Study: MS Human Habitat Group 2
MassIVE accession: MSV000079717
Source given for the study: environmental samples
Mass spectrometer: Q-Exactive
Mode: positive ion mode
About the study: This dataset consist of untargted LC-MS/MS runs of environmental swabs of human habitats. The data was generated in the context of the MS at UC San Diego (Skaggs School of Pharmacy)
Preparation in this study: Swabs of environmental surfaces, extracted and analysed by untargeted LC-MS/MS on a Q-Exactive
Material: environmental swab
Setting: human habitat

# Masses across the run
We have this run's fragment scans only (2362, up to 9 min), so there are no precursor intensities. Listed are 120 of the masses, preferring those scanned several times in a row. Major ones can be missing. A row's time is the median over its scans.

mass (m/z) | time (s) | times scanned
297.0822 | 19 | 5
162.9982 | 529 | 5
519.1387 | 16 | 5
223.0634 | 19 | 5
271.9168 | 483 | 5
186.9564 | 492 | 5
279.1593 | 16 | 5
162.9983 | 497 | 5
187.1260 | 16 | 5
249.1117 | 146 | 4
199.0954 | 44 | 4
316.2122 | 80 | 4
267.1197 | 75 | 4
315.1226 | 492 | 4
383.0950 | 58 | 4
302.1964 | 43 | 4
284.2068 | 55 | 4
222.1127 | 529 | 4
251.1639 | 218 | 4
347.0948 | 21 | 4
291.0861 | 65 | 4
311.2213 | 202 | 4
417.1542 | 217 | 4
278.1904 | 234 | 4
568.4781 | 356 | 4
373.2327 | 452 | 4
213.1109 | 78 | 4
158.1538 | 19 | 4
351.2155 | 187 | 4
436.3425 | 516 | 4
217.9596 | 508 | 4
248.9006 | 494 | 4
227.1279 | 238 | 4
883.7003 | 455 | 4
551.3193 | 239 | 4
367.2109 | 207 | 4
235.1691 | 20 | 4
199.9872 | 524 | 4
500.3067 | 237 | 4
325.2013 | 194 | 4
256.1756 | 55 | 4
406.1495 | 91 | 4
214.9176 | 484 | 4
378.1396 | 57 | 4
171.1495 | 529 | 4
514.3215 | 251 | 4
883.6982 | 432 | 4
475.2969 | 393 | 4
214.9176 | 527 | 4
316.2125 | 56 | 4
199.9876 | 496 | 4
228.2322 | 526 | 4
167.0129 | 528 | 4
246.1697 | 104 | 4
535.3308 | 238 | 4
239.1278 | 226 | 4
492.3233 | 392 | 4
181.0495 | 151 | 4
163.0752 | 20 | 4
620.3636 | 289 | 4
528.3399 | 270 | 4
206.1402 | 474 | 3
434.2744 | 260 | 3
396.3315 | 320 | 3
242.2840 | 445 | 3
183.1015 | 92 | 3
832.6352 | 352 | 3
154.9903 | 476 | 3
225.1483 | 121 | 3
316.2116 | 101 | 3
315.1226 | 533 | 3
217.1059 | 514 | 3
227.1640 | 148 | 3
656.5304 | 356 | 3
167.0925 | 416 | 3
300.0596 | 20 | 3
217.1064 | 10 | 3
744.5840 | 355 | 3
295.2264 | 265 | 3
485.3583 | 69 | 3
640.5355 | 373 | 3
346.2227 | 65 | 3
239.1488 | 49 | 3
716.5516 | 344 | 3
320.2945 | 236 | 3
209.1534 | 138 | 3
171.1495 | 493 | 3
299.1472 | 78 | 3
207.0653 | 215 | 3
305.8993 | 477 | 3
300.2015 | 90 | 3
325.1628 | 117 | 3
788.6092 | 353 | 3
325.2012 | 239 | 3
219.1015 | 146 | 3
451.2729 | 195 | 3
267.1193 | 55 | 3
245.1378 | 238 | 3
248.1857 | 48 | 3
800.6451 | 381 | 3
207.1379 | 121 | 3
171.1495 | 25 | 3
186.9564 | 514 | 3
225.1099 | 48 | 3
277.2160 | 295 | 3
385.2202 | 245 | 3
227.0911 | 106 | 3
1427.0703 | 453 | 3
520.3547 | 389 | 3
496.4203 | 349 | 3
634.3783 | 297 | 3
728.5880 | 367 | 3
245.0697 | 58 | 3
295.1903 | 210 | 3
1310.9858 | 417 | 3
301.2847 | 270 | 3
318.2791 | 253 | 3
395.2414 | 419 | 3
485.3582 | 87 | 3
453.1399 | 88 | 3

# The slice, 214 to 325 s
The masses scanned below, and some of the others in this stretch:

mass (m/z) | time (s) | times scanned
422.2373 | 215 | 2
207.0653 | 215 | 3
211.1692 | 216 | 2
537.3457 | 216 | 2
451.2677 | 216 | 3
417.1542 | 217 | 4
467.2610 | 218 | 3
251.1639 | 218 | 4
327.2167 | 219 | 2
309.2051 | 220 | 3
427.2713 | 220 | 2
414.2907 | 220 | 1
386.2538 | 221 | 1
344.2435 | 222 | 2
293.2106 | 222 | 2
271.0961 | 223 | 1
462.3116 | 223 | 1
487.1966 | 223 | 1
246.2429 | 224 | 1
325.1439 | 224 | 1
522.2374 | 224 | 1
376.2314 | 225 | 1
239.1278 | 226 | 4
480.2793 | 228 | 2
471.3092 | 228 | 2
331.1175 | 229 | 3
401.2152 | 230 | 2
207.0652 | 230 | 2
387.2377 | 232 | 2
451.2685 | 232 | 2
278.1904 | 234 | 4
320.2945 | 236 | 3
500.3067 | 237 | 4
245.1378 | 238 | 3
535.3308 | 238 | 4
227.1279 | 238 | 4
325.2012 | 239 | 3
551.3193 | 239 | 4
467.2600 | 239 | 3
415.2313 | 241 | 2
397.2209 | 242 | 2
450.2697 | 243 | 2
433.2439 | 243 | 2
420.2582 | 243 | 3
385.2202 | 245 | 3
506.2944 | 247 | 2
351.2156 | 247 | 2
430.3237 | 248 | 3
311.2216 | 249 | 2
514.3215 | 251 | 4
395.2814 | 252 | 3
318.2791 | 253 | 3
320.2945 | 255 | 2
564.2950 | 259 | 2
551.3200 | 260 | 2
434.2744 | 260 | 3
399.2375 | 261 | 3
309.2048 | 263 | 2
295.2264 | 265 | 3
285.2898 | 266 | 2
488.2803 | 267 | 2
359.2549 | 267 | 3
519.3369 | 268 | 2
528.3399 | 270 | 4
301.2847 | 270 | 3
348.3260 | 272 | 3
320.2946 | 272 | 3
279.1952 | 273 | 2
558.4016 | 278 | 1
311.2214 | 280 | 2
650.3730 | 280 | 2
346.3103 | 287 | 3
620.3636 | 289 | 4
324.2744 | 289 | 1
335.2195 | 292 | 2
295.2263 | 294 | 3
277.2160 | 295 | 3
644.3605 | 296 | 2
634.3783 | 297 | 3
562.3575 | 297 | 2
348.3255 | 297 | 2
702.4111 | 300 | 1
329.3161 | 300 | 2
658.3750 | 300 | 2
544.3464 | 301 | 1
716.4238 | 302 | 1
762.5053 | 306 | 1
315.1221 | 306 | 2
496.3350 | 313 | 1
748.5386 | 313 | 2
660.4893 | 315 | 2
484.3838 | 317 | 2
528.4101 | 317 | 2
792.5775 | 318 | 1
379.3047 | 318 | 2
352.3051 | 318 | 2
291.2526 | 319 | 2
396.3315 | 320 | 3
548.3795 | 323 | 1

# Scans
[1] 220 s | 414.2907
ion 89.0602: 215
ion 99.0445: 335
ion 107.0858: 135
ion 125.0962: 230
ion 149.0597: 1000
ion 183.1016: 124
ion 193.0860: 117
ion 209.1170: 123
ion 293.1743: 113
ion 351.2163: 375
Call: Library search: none. No confident formula. By mass alone: 125.0962 C8H13O+, 107.0858 C8H11+, 99.0445 C5H7O2+, 89.0602 C4H9O2+. Often a marker: 89.0602 (polyethylene glycol unit); isomers are possible.

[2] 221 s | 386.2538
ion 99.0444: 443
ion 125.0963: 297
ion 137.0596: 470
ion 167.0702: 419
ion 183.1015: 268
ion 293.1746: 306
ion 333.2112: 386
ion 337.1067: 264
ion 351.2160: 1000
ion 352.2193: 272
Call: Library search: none. Candidate ion formulas, none certain: C20H36NO6+ 0.47. Mass differences fit H2O + NH3 to 351.2160. By mass alone: 125.0963 C8H13O+, 99.0444 C5H7O2+.

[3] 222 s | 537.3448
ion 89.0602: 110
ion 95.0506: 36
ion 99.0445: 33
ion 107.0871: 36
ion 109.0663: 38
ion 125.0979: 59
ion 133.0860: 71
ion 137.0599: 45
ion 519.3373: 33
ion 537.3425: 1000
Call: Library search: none. No confident formula. By mass alone: 133.0860 C6H13O3+, 99.0445 C5H7O2+, 89.0602 C4H9O2+. Often a marker: 133.0860 (polyethylene glycol unit), 89.0602 (polyethylene glycol unit); isomers are possible.

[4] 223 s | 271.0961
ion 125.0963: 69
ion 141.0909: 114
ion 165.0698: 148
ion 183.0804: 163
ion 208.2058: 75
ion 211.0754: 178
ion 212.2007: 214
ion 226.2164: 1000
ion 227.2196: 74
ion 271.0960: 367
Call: Tentative composition C16H15O4+. Much of the strong signal is not assigned to this ion.

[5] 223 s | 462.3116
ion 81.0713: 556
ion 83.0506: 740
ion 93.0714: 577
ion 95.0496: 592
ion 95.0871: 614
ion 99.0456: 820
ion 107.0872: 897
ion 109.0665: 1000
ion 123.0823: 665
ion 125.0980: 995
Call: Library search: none. No confident formula. By mass alone: 95.0496 C6H7O+.

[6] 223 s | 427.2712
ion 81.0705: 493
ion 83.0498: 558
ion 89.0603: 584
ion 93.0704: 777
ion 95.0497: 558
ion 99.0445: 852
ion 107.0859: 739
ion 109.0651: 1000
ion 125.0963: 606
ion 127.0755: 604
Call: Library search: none. No confident formula. By mass alone: 127.0755 C7H11O2+, 125.0963 C8H13O+, 109.0651 C7H9O+, 107.0859 C8H11+, 99.0445 C5H7O2+, 95.0497 C6H7O+, 93.0704 C7H9+, 89.0603 C4H9O2+, 83.0498 C5H7O+, 81.0705 C6H9+. Often a marker: 89.0603 (polyethylene glycol unit); isomers are possible.

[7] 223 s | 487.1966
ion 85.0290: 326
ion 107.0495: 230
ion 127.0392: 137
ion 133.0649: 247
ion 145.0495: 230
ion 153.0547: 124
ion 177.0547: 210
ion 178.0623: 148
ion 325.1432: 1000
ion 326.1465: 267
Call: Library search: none. No confident formula. Mass differences fit C6H10O5 to 325.1432. By mass alone: 153.0547 C8H9O3+, 127.0392 C6H7O3+, 107.0495 C7H7O+, 85.0290 C4H5O2+.

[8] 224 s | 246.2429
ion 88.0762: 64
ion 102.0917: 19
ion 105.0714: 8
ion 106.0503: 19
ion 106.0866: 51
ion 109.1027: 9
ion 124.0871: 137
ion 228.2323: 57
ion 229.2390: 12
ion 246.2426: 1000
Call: The ion is C14H32NO2+.
Peaks: 246.2426 C14H32NO2+ precursor; 228.2323 C14H30NO+

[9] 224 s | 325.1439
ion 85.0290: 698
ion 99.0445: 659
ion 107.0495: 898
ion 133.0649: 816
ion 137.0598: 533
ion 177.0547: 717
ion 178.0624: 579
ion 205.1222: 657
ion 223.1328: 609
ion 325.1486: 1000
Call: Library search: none. Candidate ion formulas, none certain: C20H21O4+ 0.78. Under C20H21O4+: assigned product ions: 205.1222 C13H17O2+, 177.0547 C10H9O3+, 137.0598 C8H9O2+, 133.0649 C9H9O+, 107.0495 C7H7O+, 99.0445 C5H7O2+, 85.0290 C4H5O2+.

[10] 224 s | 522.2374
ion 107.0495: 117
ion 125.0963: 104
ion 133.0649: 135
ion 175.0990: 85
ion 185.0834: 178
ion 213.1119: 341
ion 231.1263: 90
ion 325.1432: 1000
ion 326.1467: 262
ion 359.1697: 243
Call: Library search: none. No confident formula. By mass alone: 125.0963 C8H13O+, 107.0495 C7H7O+.

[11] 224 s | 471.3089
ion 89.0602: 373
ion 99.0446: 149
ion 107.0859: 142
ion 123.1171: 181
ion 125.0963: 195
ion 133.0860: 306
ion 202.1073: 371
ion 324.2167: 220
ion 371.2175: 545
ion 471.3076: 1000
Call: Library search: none. No confident formula. By mass alone: 133.0860 C6H13O3+, 125.0963 C8H13O+, 123.1171 C9H15+, 107.0859 C8H11+, 99.0446 C5H7O2+, 89.0602 C4H9O2+. Often a marker: 133.0860 (polyethylene glycol unit), 89.0602 (polyethylene glycol unit); isomers are possible.

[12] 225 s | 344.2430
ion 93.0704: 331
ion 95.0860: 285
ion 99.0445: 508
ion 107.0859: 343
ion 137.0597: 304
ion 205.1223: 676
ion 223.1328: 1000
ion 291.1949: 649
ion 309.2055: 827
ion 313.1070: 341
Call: The ion is C18H34NO5+.
Peaks: 309.2055 C18H29O4+; 291.1949 C18H27O3+; 137.0597 C8H9O2+; 107.0859 C8H11+; 99.0445 C5H7O2+; 95.0860 C7H11+; 93.0704 C7H9+

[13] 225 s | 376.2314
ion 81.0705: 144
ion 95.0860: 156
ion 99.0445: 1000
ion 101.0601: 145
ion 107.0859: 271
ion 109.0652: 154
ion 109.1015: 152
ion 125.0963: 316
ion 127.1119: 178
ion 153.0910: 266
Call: C18H34NO7+; most likely C18H30O7 as [M+NH4]+. No structure assigned. This scan alone may not settle the call.
Peaks: 153.0910 C9H13O2+; 127.1119 C8H15O+; 125.0963 C8H13O+; 109.1015 C8H13+; 109.0652 C7H9O+; 107.0859 C8H11+; 101.0601 C5H9O2+; 99.0445 C5H7O2+; 95.0860 C7H11+; 81.0705 C6H9+

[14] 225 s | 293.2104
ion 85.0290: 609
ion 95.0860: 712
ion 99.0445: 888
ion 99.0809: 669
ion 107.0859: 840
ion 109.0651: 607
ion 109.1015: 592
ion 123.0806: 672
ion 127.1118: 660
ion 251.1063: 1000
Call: The ion is C18H29O3+.
Peaks: 127.1118 C8H15O+; 123.0806 C8H11O+; 109.1015 C8H13+; 109.0651 C7H9O+; 107.0859 C8H11+; 99.0809 C6H11O+; 99.0445 C5H7O2+; 95.0860 C7H11+; 85.0290 C4H5O2+

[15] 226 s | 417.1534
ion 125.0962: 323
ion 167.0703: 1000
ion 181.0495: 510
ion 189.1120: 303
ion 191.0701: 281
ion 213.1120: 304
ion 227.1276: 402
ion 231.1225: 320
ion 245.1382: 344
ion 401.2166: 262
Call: Tentative composition C22H25O8+.
Peaks: 231.1225 C11H19O5+; 227.1276 C12H19O4+; 213.1120 C11H17O4+; 191.0701 C11H11O3+; 189.1120 C9H17O4+; 181.0495 C9H9O4+; 167.0703 C9H11O3+; 125.0962 C8H13O+

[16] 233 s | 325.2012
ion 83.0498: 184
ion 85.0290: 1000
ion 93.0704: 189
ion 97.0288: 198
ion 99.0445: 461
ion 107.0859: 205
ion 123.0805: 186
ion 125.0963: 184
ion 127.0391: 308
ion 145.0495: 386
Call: C18H29O5+; most likely C18H28O5 as [M+H]+. No structure assigned.
Possible structures for C18H28O5 [M+H]+ (probability): 0.09 Hymeglusin, CC(=CC(=O)O)C=C(C)CC(C)CCCCC1OC(=O)C1CO; 0.05 CC12CC3OCCCC3OC1CC1OC3CCCOC3CC1O2; 0.86 other
Peaks: 145.0495 C6H9O4+; 127.0391 C6H7O3+; 125.0963 C8H13O+; 123.0805 C8H11O+; 107.0859 C8H11+; 99.0445 C5H7O2+; 97.0288 C5H5O2+; 93.0704 C7H9+; 85.0290 C4H5O2+; 83.0498 C5H7O+

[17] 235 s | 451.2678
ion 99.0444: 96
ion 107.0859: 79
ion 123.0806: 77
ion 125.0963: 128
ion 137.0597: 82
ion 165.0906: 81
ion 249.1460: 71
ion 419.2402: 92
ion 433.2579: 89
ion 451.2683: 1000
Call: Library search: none. Candidate ion formulas, none certain: C23H40NaO7+ 0.22. Mass differences fit H2O to 433.2579. By mass alone: 125.0963 C8H13O+, 123.0806 C8H11O+, 107.0859 C8H11+, 99.0444 C5H7O2+.

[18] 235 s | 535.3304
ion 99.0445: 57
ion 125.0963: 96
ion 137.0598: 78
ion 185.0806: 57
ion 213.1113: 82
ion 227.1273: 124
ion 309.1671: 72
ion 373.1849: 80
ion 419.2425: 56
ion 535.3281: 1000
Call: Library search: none. No confident formula. By mass alone: 125.0963 C8H13O+, 99.0445 C5H7O2+.

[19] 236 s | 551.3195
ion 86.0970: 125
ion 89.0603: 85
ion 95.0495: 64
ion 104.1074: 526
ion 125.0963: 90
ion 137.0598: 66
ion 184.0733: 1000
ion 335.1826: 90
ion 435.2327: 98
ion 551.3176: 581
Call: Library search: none. No confident formula. By mass alone: 125.0963 C8H13O+, 104.1074 C5H14NO+, 95.0495 C6H7O+, 89.0603 C4H9O2+, 86.0970 C5H12N+. Often a marker: 104.1074 (choline); isomers are possible.

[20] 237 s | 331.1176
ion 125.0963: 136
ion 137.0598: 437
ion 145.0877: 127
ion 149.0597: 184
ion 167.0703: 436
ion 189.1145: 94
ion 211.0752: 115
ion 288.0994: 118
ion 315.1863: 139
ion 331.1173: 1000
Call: C18H19O6+; most likely C18H18O6 as [M+H]+. No structure assigned.
Peaks: 331.1173 C18H19O6+ precursor; 288.0994 C16H16O5+•; 211.0752 C14H11O2+; 167.0703 C9H11O3+; 149.0597 C9H9O2+; 137.0598 C8H9O2+; 125.0963 C8H13O+

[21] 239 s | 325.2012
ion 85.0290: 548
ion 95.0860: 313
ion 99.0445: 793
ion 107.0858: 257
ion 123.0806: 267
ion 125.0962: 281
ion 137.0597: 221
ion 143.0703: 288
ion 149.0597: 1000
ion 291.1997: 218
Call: C18H29O5+; most likely C18H28O5 as [M+H]+. No structure assigned.
Peaks: 149.0597 C9H9O2+; 143.0703 C7H11O3+; 137.0597 C8H9O2+; 125.0962 C8H13O+; 123.0806 C8H11O+; 107.0858 C8H11+; 99.0445 C5H7O2+; 95.0860 C7H11+; 85.0290 C4H5O2+

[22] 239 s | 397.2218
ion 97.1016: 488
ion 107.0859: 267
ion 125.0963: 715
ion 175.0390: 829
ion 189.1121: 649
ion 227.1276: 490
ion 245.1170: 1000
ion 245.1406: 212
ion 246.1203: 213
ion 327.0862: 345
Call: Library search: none. No confident formula. By mass alone: 125.0963 C8H13O+, 107.0859 C8H11+, 97.1016 C7H13+.

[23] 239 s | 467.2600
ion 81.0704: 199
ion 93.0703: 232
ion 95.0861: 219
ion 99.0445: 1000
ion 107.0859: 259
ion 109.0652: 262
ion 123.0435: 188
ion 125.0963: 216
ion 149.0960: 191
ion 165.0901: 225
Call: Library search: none. Candidate ion formulas, none certain: C20H39N2O10+ 0.21. By mass alone: 125.0963 C8H13O+, 109.0652 C7H9O+, 107.0859 C8H11+, 99.0445 C5H7O2+, 95.0861 C7H11+, 93.0703 C7H9+, 81.0704 C6H9+.

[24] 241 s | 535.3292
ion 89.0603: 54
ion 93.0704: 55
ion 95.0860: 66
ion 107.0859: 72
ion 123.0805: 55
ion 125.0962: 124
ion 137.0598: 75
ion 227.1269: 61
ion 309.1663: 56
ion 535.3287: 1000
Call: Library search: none. No confident formula. By mass alone: 125.0962 C8H13O+, 123.0805 C8H11O+, 107.0859 C8H11+, 95.0860 C7H11+, 93.0704 C7H9+, 89.0603 C4H9O2+. Often a marker: 89.0603 (polyethylene glycol unit); isomers are possible.

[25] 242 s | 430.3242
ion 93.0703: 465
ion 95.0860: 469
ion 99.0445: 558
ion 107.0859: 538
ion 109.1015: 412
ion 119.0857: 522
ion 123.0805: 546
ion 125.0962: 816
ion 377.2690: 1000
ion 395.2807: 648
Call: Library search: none. No confident formula. By mass alone: 125.0962 C8H13O+, 123.0805 C8H11O+, 119.0857 C9H11+, 109.1015 C8H13+, 107.0859 C8H11+, 99.0445 C5H7O2+, 95.0860 C7H11+, 93.0703 C7H9+.

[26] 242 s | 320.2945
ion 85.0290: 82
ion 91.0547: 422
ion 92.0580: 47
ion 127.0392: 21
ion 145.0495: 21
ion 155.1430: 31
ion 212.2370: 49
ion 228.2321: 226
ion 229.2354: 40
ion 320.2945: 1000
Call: C21H38NO+; most likely C21H38NO as [M]+. No structure assigned.
Possible structures for C21H38NO [M]+ (probability): 0.09 benzyl-(2-hydroxydodecyl)-dimethylazanium, CCCCCCCCCCC(O)C[N+](C)(C)Cc1ccccc1; 0.05 benzyl-(12-hydroxydodecyl)-dimethylazanium, C[N+](C)(CCCCCCCCCCCCO)Cc1ccccc1; 0.86 other
Peaks: 320.2945 C21H38NO+ precursor; 228.2321 C14H30NO+; 212.2370 C14H30N+; 155.1430 C10H19O+; 91.0547 C7H7+

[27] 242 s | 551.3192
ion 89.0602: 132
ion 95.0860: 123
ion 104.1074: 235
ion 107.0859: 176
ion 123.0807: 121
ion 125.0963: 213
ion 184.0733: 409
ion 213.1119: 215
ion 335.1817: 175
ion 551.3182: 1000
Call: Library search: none. No confident formula. By mass alone: 125.0963 C8H13O+, 123.0807 C8H11O+, 107.0859 C8H11+, 104.1074 C5H14NO+, 95.0860 C7H11+, 89.0602 C4H9O2+. Often a marker: 104.1074 (choline), 89.0602 (polyethylene glycol unit); isomers are possible.

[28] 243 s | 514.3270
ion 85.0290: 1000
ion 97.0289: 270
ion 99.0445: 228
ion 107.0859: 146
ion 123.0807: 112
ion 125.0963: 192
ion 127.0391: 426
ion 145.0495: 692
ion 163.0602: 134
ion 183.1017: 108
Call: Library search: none. Candidate ion formulas, none certain: C29H44N3O5+ 0.40; C27H49NO6P+ 0.12. By mass alone: 127.0391 C6H7O3+, 125.0963 C8H13O+, 123.0807 C8H11O+, 107.0859 C8H11+, 99.0445 C5H7O2+, 97.0289 C5H5O2+, 85.0290 C4H5O2+.

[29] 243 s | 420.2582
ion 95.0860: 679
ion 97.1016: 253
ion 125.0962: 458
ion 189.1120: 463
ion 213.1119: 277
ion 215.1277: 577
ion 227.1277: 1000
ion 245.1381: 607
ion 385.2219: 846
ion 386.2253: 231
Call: Tentative composition C20H38NO8+.
Peaks: 385.2219 C20H33O7+; 245.1381 C12H21O5+; 227.1277 C12H19O4+; 215.1277 C11H19O4+; 213.1119 C11H17O4+; 189.1120 C9H17O4+; 125.0962 C8H13O+; 97.1016 C7H13+; 95.0860 C7H11+

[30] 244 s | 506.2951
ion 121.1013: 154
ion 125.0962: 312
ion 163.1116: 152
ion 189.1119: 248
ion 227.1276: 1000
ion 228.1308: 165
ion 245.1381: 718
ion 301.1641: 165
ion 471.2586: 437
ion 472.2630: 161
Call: Tentative composition C24H44NO10+.
Peaks: 471.2586 C24H39O9+; 301.1641 C15H25O6+; 245.1381 C12H21O5+; 227.1276 C12H19O4+; 189.1119 C9H17O4+; 163.1116 C11H15O+; 125.0962 C8H13O+; 121.1013 C9H13+

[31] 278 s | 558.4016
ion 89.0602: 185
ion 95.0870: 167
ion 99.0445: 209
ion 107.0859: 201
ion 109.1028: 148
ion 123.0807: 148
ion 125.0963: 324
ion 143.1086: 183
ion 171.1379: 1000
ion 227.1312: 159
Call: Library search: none. No confident formula. By mass alone: 125.0963 C8H13O+, 123.0807 C8H11O+, 107.0859 C8H11+, 99.0445 C5H7O2+, 89.0602 C4H9O2+. Often a marker: 89.0602 (polyethylene glycol unit); isomers are possible.

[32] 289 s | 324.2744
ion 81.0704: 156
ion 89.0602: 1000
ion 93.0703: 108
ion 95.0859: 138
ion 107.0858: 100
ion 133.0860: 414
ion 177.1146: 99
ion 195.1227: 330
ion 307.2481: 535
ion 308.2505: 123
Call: [M+NH4]+ of C16H34O5; best candidate, uncertain: CCCCCCCCOCCOCCOCCOCCO.
Possible structures for C16H34O5 [M+NH4]+ (probability): 0.61 CCCCCCCCOCCOCCOCCOCCO; 0.39 other
Peaks: 307.2481 C16H35O5+; 195.1227 C8H19O5+; 133.0860 C6H13O3+; 107.0858 C8H11+; 95.0859 C7H11+; 93.0703 C7H9+; 89.0602 C4H9O2+; 81.0704 C6H9+

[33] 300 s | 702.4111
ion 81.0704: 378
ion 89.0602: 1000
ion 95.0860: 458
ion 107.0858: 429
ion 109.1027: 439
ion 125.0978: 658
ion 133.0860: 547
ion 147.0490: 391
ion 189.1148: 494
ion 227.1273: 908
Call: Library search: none. No confident formula. By mass alone: 133.0860 C6H13O3+, 107.0858 C8H11+, 95.0860 C7H11+, 89.0602 C4H9O2+, 81.0704 C6H9+. Often a marker: 133.0860 (polyethylene glycol unit), 89.0602 (polyethylene glycol unit); isomers are possible.

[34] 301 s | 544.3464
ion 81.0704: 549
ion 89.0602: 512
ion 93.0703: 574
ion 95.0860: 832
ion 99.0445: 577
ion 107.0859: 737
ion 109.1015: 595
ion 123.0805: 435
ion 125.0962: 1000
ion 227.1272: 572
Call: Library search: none. Candidate ion formulas, none certain: C28H50NO9+ 0.38. By mass alone: 125.0962 C8H13O+, 123.0805 C8H11O+, 109.1015 C8H13+, 107.0859 C8H11+, 99.0445 C5H7O2+, 95.0860 C7H11+, 93.0703 C7H9+, 89.0602 C4H9O2+, 81.0704 C6H9+. Often a marker: 89.0602 (polyethylene glycol unit); isomers are possible.

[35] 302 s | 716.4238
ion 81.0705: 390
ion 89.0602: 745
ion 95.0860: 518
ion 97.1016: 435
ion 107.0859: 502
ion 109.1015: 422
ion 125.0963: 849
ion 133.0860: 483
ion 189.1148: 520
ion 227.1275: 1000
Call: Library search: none. No confident formula. By mass alone: 133.0860 C6H13O3+, 125.0963 C8H13O+, 109.1015 C8H13+, 107.0859 C8H11+, 97.1016 C7H13+, 95.0860 C7H11+, 89.0602 C4H9O2+, 81.0705 C6H9+. Often a marker: 133.0860 (polyethylene glycol unit), 89.0602 (polyethylene glycol unit); isomers are possible.

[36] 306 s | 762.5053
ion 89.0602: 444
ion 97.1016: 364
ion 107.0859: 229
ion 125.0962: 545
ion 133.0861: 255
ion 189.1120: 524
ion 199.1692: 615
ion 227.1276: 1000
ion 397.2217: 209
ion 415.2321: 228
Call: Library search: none. No confident formula. By mass alone: 133.0861 C6H13O3+, 125.0962 C8H13O+, 107.0859 C8H11+, 97.1016 C7H13+, 89.0602 C4H9O2+. Often a marker: 133.0861 (polyethylene glycol unit), 89.0602 (polyethylene glycol unit); isomers are possible.

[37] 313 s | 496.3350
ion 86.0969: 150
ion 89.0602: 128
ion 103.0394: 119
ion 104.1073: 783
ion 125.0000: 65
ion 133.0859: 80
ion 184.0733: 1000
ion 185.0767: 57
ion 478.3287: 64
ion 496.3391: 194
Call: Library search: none. No confident formula. By mass alone: 133.0859 C6H13O3+, 104.1073 C5H14NO+, 103.0394 C4H7O3+, 89.0602 C4H9O2+, 86.0969 C5H12N+. Often a marker: 104.1073 (choline); isomers are possible.

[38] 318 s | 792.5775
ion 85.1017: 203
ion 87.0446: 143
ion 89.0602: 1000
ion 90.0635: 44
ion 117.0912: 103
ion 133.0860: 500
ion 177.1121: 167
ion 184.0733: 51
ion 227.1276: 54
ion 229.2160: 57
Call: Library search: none. No confident formula. By mass alone: 133.0860 C6H13O3+, 117.0912 C6H13O2+, 89.0602 C4H9O2+, 87.0446 C4H7O2+, 85.1017 C6H13+. Often a marker: 133.0860 (polyethylene glycol unit), 89.0602 (polyethylene glycol unit); isomers are possible.

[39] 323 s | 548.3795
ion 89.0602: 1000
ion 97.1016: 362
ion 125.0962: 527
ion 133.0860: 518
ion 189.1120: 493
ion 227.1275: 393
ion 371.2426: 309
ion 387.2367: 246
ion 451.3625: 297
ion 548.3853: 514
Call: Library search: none. Candidate ion formulas, none certain: C28H54NO9+ 0.77. Under C28H54NO9+: peaks explained: 451.3625 C24H51O7+, 387.2367 C20H35O7+, 371.2426 C20H35O6+, 227.1275 C12H19O4+, 189.1120 C9H17O4+, 133.0860 C6H13O3+, 125.0962 C8H13O+, 97.1016 C7H13+, 89.0602 C4H9O2+.

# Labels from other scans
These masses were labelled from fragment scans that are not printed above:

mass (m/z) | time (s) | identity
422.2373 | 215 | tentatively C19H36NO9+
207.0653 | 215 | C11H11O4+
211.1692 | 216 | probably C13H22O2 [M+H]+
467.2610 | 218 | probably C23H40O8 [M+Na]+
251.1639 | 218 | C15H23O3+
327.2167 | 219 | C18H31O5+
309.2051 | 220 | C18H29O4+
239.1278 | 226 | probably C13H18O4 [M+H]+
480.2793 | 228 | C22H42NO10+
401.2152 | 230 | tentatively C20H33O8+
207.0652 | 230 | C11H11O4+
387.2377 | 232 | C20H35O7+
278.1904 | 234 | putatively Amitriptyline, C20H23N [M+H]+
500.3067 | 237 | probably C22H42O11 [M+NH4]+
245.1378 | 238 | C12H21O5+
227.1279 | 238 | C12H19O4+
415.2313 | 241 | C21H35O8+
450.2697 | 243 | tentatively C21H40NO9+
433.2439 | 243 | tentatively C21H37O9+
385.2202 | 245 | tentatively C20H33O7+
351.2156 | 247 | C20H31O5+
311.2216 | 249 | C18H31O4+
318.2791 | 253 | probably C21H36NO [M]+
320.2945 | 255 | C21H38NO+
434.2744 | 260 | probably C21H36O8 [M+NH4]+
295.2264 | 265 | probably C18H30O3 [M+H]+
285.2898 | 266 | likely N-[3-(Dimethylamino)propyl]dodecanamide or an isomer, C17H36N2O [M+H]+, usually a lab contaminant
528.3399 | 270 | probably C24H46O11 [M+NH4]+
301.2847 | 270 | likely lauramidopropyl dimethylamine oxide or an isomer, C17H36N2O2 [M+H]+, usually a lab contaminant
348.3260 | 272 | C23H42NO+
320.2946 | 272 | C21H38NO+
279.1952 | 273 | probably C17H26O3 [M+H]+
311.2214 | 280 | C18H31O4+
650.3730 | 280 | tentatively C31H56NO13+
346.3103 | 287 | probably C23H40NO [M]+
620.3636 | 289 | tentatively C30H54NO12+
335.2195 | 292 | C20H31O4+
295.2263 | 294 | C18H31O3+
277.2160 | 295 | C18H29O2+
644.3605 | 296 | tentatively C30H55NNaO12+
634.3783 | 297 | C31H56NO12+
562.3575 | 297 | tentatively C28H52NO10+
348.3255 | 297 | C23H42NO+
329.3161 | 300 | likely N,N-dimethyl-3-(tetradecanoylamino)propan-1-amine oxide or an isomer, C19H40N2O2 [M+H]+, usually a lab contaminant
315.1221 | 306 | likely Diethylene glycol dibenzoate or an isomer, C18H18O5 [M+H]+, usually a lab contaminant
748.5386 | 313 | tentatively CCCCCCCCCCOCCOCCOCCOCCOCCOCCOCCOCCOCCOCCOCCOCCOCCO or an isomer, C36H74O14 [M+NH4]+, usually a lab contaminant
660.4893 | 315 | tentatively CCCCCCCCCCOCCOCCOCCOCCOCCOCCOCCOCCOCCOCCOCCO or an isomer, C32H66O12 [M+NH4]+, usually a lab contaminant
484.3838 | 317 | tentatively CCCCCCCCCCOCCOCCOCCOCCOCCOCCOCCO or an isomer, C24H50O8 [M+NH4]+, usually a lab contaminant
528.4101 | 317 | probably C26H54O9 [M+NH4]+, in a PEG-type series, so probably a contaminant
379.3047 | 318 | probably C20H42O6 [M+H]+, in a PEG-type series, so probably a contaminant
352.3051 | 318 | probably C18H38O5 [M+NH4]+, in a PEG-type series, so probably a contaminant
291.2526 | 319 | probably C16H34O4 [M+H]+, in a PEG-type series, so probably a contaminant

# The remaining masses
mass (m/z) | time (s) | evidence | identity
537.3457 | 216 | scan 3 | unknown
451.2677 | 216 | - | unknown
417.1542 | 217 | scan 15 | tentatively C22H25O8+
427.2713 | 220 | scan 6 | unknown
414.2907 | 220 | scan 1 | unknown
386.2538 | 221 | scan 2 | unknown
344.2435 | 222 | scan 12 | C18H34NO5+
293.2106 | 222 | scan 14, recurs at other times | C18H29O3+ (perhaps background, or a peak's tail)
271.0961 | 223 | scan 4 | tentatively C16H15O4+ (the spectrum may be mixed)
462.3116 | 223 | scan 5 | unknown
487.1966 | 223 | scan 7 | unknown
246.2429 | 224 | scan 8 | C14H32NO2+
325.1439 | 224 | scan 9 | unknown
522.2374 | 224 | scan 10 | unknown
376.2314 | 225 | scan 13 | probably C18H30O7 [M+NH4]+
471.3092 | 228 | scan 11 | unknown
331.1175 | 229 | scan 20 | probably C18H18O6 [M+H]+
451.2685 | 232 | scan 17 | unknown
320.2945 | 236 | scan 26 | probably C21H38NO [M]+
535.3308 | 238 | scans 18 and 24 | unknown
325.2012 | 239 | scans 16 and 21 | probably C18H28O5 [M+H]+
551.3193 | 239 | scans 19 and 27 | unknown
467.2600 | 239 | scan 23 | unknown
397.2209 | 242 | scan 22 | unknown
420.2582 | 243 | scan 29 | tentatively C20H38NO8+
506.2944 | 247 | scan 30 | tentatively C24H44NO10+
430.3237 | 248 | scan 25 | unknown
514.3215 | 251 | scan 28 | unknown
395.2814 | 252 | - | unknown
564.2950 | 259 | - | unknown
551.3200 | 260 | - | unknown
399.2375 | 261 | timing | probably [M+H-H2O]+ of the molecule that gives 434.2744 (C21H36O8)
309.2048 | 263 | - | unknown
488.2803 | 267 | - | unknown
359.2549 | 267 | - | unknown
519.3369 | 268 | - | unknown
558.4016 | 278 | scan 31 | unknown
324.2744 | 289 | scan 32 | tentatively CCCCCCCCOCCOCCOCCOCCO, C16H34O5 [M+NH4]+, usually a lab contaminant
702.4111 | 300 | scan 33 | unknown
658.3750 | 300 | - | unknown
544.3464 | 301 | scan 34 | unknown
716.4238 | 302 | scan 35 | unknown
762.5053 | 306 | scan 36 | unknown
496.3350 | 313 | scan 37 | unknown
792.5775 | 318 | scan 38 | unknown
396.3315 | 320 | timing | probably [M+NH4]+ of the molecule that gives 379.3047 (C20H42O6), in a PEG-type series, so probably a contaminant
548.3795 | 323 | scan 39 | unknown

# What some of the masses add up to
- At 260 s, 2 masses probably come from one molecule, C21H36O8: 434.2744 [M+NH4]+ and 399.2375 [M+H-H2O]+.
- At 318 s, 2 masses probably come from one molecule, C20H42O6, in a PEG-type series, so probably a contaminant: 379.3047 [M+H]+ and 396.3315 [M+NH4]+.